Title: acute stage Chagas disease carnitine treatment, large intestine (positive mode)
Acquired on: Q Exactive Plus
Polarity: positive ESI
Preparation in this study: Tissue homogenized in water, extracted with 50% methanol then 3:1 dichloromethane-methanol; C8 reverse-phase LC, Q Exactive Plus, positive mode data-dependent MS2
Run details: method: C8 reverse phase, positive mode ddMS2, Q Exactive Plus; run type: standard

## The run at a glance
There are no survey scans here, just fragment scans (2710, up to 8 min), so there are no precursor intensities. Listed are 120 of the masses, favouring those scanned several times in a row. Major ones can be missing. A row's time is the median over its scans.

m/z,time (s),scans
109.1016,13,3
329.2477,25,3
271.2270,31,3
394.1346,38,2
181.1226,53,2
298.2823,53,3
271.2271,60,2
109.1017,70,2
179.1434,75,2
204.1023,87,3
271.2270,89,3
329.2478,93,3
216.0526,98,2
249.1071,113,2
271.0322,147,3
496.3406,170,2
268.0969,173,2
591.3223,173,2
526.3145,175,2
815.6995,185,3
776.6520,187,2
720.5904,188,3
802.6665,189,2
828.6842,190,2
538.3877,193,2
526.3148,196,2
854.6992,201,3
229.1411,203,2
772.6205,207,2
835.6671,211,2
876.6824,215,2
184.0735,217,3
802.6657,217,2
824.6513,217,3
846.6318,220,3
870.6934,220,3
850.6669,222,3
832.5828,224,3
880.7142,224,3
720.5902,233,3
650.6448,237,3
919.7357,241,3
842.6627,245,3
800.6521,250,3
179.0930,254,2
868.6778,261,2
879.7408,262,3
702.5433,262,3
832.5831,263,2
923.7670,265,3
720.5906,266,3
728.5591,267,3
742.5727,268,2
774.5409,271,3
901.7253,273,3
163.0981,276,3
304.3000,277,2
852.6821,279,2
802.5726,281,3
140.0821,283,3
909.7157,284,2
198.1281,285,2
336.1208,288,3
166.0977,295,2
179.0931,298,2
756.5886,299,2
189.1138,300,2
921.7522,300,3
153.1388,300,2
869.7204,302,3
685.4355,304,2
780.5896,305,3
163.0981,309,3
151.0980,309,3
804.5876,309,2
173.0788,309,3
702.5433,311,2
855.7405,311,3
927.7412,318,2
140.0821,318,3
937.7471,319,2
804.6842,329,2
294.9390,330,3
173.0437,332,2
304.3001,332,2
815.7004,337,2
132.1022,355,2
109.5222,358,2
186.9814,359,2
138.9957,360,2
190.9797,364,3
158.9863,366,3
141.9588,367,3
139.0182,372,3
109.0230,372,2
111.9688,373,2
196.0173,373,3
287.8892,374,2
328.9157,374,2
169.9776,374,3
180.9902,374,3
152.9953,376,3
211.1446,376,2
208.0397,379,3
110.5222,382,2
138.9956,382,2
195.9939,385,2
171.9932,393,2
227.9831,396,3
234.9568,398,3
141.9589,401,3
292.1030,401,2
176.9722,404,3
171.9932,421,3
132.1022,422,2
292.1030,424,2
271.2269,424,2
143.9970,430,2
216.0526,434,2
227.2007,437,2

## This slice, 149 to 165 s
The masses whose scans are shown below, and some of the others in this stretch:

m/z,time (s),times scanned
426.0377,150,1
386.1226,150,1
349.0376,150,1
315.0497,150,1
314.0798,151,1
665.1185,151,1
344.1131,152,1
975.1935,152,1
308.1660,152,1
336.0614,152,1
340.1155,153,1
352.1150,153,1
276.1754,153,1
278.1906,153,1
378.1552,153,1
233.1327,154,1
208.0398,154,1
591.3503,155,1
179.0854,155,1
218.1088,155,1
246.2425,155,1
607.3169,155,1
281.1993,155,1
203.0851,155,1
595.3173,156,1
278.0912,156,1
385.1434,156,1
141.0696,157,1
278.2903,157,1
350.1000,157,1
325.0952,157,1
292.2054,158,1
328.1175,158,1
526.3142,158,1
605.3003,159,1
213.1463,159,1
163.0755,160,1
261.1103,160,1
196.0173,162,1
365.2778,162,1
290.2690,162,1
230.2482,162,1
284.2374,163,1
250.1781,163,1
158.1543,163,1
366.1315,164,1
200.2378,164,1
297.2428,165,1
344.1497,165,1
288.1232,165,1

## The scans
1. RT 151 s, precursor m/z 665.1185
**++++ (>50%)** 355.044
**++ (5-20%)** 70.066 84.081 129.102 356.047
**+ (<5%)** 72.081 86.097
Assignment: Low-mass fragments fit 129.102 C6H13N2O+, 84.081 C5H10N+, 70.066 C4H8N+.

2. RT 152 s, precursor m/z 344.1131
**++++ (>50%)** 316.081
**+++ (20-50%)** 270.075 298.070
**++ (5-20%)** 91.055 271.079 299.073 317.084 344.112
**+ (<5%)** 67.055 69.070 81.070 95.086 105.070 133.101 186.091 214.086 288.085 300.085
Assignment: Ion formula probably C18H18NO6+.

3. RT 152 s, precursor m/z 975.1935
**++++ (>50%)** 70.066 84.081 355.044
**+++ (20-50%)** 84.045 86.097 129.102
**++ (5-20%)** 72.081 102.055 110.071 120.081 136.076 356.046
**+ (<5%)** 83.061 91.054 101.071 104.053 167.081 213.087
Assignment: Low-mass fragments fit 136.076 C8H10NO+, 129.102 C6H13N2O+, 120.081 C8H10N+, 110.071 C5H8N3+, 102.055 C4H8NO2+, 86.097 C5H12N+, 84.081 C5H10N+, 84.045 C4H6NO+, 72.081 C4H10N+, 70.066 C4H8N+. Often a marker: 120.081 (phenylalanine immonium), 86.097 (leucine or isoleucine immonium), 84.081 (lysine or pipecolate immonium); isomers are possible.

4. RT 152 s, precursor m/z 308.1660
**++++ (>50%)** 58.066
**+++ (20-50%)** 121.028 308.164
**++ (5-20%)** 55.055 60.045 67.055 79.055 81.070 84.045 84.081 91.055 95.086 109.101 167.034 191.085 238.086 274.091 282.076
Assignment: Low-mass fragments fit 121.028 C7H5O2+, 109.101 C8H13+, 95.086 C7H11+, 91.055 C7H7+, 84.081 C5H10N+, 84.045 C4H6NO+, 81.070 C6H9+, 79.055 C6H7+, 67.055 C5H7+, 55.055 C4H7+.

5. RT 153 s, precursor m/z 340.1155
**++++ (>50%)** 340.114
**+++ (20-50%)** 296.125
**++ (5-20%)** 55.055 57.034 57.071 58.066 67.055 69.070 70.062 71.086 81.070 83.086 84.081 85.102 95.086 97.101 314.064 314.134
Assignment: Losses from the precursor: CO2 to 296.125. Low-mass fragments fit 97.101 C7H13+, 95.086 C7H11+, 85.102 C6H13+, 84.081 C5H10N+, 83.086 C6H11+, 81.070 C6H9+, 71.086 C5H11+, 69.070 C5H9+, 67.055 C5H7+, 58.066 C3H8N+, 57.034 C3H5O+. Often a marker: 84.081 (lysine or pipecolate immonium); isomers are possible.

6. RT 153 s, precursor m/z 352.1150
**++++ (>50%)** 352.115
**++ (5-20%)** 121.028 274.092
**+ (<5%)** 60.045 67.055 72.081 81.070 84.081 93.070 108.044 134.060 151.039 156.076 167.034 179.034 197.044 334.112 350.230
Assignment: Low-mass fragments fit 151.039 C8H7O3+, 108.044 C6H6NO+, 93.070 C7H9+, 84.081 C5H10N+, 81.070 C6H9+, 72.081 C4H10N+, 67.055 C5H7+, 60.045 C2H6NO+. Often a marker: 84.081 (lysine or pipecolate immonium); isomers are possible.

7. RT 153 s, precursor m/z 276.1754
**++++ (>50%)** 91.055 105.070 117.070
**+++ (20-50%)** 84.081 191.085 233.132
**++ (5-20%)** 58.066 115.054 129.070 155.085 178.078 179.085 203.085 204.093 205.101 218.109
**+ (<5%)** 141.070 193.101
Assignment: Likely formula C20H21N ([M+H]+, ion C20H22N+). Confidence 0.80. Class: Dibenzocycloheptenes.
Assigned peaks:
233.132 = C18H17+ (C2H5N lost)
218.109 = C17H14+•
205.101 = C16H13+ (C4H9N lost)
203.085 = C16H11+ (C4H11N lost)
191.085 = C15H11+ (C5H11N lost)
179.085 = C14H11+ (C6H11N lost)
155.085 = C12H11+
129.070 = C10H9+
117.070 = C9H9+
115.054 = C9H7+
105.070 = C8H9+
91.055 = C7H7+
84.081 = C5H10N+
58.066 = C3H8N+

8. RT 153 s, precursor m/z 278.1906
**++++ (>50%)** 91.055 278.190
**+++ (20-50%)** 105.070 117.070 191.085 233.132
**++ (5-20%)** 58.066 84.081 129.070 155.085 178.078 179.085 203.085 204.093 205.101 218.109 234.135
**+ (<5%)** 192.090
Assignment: The ion is C20H24N+. Confidence 1.00. Class: Dibenzocycloheptenes.
Assigned peaks:
278.190 = C20H24N+ precursor
233.132 = C18H17+ (C2H7N lost)
218.109 = C17H14+•
205.101 = C16H13+ (C4H11N lost)
191.085 = C15H11+ (C5H13N lost)
179.085 = C14H11+ (C6H13N lost)
178.078 = C14H10+•
155.085 = C12H11+
129.070 = C10H9+
117.070 = C9H9+
105.070 = C8H9+
91.055 = C7H7+
84.081 = C5H10N+
58.066 = C3H8N+

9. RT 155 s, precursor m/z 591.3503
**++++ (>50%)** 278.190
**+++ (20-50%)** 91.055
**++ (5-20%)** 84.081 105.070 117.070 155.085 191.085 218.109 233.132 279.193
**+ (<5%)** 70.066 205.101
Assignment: Low-mass fragments fit 117.070 C9H9+, 105.070 C8H9+, 91.055 C7H7+, 84.081 C5H10N+. Often a marker: 91.055 (benzyl or tropylium); isomers are possible.

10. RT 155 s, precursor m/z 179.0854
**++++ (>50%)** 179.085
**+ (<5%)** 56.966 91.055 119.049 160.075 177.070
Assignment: Ion formula probably C14H11+.

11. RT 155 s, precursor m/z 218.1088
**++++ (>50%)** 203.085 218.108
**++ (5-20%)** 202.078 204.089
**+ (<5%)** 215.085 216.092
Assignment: Tentative formulas, best first: C12H13FN3+ 0.57. If right, neutral C12H12FN3, [M+H]+.

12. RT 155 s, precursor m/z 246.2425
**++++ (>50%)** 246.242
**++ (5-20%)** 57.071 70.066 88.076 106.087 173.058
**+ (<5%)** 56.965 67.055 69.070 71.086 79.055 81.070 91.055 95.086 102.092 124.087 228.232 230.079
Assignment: The ion is C14H32NO2+. Confidence 0.99.
Assigned peaks:
246.242 = C14H32NO2+ precursor
95.086 = C7H11+
81.070 = C6H9+
79.055 = C6H7+
71.086 = C5H11+
69.070 = C5H9+
67.055 = C5H7+
57.071 = C4H9+

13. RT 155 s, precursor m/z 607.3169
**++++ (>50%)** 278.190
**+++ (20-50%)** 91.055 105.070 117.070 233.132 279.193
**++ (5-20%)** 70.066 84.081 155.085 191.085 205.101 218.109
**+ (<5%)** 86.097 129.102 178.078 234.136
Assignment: Tentative formulas, best first: C30H47N4O7S+ 0.12. Low-mass fragments fit 155.085 C12H11+, 117.070 C9H9+, 105.070 C8H9+, 91.055 C7H7+, 84.081 C5H10N+, 70.066 C4H8N+. Often a marker: 91.055 (benzyl or tropylium); isomers are possible.

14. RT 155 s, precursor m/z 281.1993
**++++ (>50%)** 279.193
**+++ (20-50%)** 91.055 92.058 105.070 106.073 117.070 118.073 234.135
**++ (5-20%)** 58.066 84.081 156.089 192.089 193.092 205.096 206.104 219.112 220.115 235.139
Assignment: Low-mass fragments fit 117.070 C9H9+, 105.070 C8H9+, 91.055 C7H7+, 84.081 C5H10N+, 58.066 C3H8N+. Often a marker: 91.055 (benzyl or tropylium); isomers are possible.

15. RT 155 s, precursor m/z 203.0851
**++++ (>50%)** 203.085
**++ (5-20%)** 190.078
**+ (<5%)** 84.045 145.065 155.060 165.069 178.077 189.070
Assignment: Ion formula probably C16H11+. Possibly formed in the source. Confidence 0.81.
Assigned peaks:
203.085 = C16H11+ precursor
190.078 = C15H10+•
189.070 = C15H9+ (CH2 lost)
178.077 = C14H10+•
165.069 = C13H9+ (C3H2 lost)

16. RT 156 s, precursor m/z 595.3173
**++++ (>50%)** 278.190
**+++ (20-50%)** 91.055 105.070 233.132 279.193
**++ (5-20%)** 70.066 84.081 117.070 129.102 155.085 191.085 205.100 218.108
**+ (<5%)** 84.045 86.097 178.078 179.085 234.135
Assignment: Low-mass fragments fit 129.102 C6H13N2O+, 117.070 C9H9+, 105.070 C8H9+, 91.055 C7H7+, 84.081 C5H10N+, 70.066 C4H8N+. Often a marker: 91.055 (benzyl or tropylium), 84.081 (lysine or pipecolate immonium); isomers are possible.

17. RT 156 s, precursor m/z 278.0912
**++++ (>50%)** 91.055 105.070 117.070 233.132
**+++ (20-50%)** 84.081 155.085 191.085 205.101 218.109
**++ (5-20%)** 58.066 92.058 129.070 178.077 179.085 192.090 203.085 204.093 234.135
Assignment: Low-mass fragments fit 129.070 C10H9+, 117.070 C9H9+, 105.070 C8H9+, 91.055 C7H7+, 84.081 C5H10N+. Often a marker: 91.055 (benzyl or tropylium), 84.081 (lysine or pipecolate immonium); isomers are possible.

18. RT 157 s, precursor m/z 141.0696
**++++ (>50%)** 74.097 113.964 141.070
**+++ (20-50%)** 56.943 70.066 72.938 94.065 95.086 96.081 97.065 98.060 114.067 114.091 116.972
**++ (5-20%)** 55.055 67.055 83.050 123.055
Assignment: Low-mass fragments fit 67.055 C5H7+.

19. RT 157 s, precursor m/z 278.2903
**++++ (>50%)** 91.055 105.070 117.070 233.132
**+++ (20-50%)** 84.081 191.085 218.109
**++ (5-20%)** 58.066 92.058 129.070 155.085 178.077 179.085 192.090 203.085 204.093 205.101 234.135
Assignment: Low-mass fragments fit 58.066 C3H8N+.

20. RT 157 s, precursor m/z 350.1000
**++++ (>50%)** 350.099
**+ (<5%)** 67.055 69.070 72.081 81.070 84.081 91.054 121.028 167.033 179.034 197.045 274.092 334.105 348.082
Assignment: Ion formula probably C18H17NNaO5+. Confidence 0.55.
Assigned peaks:
350.099 = C18H17NNaO5+ precursor
197.045 = C9H9O5+
179.034 = C9H7O4+
167.033 = C8H7O4+
121.028 = C7H5O2+
91.054 = C7H7+
84.081 = C5H10N+
81.070 = C6H9+
72.081 = C4H10N+
69.070 = C5H9+
67.055 = C5H7+

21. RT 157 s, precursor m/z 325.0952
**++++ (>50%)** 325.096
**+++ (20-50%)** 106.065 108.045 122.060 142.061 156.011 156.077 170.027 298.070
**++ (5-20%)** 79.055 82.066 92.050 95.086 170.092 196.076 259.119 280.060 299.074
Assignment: Low-mass fragments fit 170.092 C7H12N3O2+, 156.077 C6H10N3O2+, 142.061 C5H8N3O2+, 122.060 C7H8NO+, 108.045 C6H6NO+, 106.065 C7H8N+, 95.086 C7H11+, 92.050 C6H6N+, 82.066 C5H8N+, 79.055 C6H7+.

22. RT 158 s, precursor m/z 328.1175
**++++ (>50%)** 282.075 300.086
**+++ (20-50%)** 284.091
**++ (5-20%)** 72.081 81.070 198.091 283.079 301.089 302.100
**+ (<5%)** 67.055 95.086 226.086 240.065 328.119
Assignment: Ion formula probably C18H18NO5+. Another ion of the same compound would help confirm this.

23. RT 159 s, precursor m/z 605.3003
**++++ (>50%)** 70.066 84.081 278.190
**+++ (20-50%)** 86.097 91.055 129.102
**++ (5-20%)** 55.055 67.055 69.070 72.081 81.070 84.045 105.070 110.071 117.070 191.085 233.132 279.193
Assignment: Low-mass fragments fit 129.102 C6H13N2O+, 117.070 C9H9+, 110.071 C5H8N3+, 105.070 C8H9+, 91.055 C7H7+, 86.097 C5H12N+, 84.081 C5H10N+, 84.045 C4H6NO+, 81.070 C6H9+, 72.081 C4H10N+, 70.066 C4H8N+, 69.070 C5H9+, 67.055 C5H7+, 55.055 C4H7+. Often a marker: 110.071 (histidine immonium), 91.055 (benzyl or tropylium), 84.081 (lysine or pipecolate immonium); isomers are possible.

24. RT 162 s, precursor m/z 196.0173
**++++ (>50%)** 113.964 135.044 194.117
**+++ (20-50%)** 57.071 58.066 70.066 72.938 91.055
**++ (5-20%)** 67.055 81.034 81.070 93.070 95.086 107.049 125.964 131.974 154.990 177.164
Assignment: Reads as inorganic or metal-containing ion. A better scan would help confirm this. Confidence 0.78.

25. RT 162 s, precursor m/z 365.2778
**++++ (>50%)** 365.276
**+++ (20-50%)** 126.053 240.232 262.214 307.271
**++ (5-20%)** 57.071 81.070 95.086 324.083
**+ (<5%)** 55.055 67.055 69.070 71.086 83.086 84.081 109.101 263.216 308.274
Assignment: [M+Na]+ of C19H38N2O3; probably Lauramidopropyl betaine, CCCCCCCCCCCC(=O)NCCC[N+](C)(C)CC(=O)[O-] or a near isomer.

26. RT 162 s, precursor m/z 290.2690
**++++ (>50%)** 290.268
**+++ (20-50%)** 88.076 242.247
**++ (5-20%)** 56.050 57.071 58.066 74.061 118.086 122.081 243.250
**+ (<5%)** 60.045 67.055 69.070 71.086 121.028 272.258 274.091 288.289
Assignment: Likely formula C16H35NO3 ([M+H]+, ion C16H36NO3+). Confidence 0.88. Class: Organonitrogen compounds.
Structure candidates for C16H35NO3 [M+H]+, most likely first:
N,N-bis(2-hydroxyethyl)dodecan-1-amine oxide, CCCCCCCCCCCC[N+]([O-])(CCO)CCO, p=49%
something else, p=51%
Assigned peaks:
290.268 = C16H36NO3+ precursor
122.081 = C4H12NO3+
118.086 = C5H12NO2+
88.076 = C4H10NO+
74.061 = C3H8NO+
71.086 = C5H11+
69.070 = C5H9+
67.055 = C5H7+
60.045 = C2H6NO+
58.066 = C3H8N+
57.071 = C4H9+
56.050 = C3H6N+

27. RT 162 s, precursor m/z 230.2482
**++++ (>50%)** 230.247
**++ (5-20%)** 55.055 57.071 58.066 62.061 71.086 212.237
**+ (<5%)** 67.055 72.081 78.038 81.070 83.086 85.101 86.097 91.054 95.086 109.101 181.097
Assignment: Likely formula C14H31NO ([M+H]+, ion C14H32NO+). Confidence 0.82.
Assigned peaks:
230.247 = C14H32NO+ precursor
212.237 = C14H30N+ (H2O lost)
109.101 = C8H13+
95.086 = C7H11+
86.097 = C5H12N+
85.101 = C6H13+
83.086 = C6H11+
81.070 = C6H9+
72.081 = C4H10N+
71.086 = C5H11+
67.055 = C5H7+
62.061 = C2H8NO+
58.066 = C3H8N+
57.071 = C4H9+
55.055 = C4H7+

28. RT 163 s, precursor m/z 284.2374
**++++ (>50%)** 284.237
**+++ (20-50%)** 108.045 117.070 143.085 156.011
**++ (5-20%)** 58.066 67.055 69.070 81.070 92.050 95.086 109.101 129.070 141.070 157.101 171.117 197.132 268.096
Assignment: Likely formula C20H29N ([M+H]+, ion C20H30N+). Confidence 0.85.
Structure candidates for C20H29N [M+H]+, most likely first:
CN(C)CCC=C1c2ccccc2CCC2CCCCC12, p=28%
something else, p=72%
Assigned peaks:
284.237 = C20H30N+ precursor
197.132 = C15H17+ (C5H13N lost)
171.117 = C13H15+
157.101 = C12H13+
143.085 = C11H11+
141.070 = C11H9+
129.070 = C10H9+
117.070 = C9H9+
109.101 = C8H13+
95.086 = C7H11+
92.050 = C6H6N+
81.070 = C6H9+
69.070 = C5H9+
67.055 = C5H7+
58.066 = C3H8N+

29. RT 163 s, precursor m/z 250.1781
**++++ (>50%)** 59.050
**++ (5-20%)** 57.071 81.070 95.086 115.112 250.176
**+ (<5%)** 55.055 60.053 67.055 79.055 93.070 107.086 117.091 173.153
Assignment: The ion is C13H25NNaO2+. Another ion of the same compound would help confirm this. Confidence 0.97.
Assigned peaks:
250.176 = C13H25NNaO2+ precursor
117.091 = C6H13O2+
115.112 = C7H15O+
95.086 = C7H11+
81.070 = C6H9+
79.055 = C6H7+
67.055 = C5H7+
59.050 = C3H7O+
57.071 = C4H9+

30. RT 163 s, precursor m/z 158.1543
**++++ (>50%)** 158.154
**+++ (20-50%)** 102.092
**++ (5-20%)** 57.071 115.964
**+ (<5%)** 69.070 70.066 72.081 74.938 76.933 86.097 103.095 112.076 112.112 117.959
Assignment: Likely formula C9H19NO ([M+H]+, ion C9H20NO+). Confidence 0.86.
Assigned peaks:
158.154 = C9H20NO+ precursor
112.112 = C7H14N+ (C2H6O lost)
102.092 = C5H12NO+ (C4H8 lost)
72.081 = C4H10N+ (C5H10O lost)
70.066 = C4H8N+ (C5H12O lost)
69.070 = C5H9+ (C4H11NO lost)
57.071 = C4H9+

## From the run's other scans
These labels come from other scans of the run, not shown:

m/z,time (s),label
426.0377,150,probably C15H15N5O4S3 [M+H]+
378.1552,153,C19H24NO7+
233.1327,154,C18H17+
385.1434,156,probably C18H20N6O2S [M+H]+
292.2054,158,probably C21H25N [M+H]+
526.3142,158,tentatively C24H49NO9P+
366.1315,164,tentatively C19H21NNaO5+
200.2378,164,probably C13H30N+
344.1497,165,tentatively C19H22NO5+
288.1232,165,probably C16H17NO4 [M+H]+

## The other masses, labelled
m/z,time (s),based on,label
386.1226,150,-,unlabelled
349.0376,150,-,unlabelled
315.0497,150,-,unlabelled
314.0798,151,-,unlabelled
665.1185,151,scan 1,unlabelled
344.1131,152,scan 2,tentatively C18H18NO6+
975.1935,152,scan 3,unlabelled
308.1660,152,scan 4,unlabelled
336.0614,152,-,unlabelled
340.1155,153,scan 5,unlabelled
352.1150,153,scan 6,unlabelled
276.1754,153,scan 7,probably C20H21N [M+H]+
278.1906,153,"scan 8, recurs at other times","C20H24N+ (perhaps background, or a peak's tail)"
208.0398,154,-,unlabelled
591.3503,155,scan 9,unlabelled
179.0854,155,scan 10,tentatively C14H11+
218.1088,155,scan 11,unlabelled
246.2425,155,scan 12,C14H32NO2+
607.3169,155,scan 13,unlabelled
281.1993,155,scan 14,unlabelled
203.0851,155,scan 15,tentatively C16H11+
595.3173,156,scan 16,unlabelled
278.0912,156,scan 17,unlabelled
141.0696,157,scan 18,unlabelled
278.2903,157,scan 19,unlabelled
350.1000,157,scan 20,tentatively C18H17NNaO5+
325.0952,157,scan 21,unlabelled
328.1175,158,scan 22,tentatively C18H18NO5+
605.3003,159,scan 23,unlabelled
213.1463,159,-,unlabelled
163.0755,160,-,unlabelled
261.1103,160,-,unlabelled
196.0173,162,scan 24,probably an inorganic or metal-containing ion
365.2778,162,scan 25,"likely Lauramidopropyl betaine or an isomer, C19H38N2O3 [M+Na]+, usually a lab contaminant"
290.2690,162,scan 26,probably C16H35NO3 [M+H]+
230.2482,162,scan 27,probably C14H31NO [M+H]+
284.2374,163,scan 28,probably C20H29N [M+H]+
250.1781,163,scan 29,probably C13H25NNaO2+
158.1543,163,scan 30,probably C9H19NO [M+H]+
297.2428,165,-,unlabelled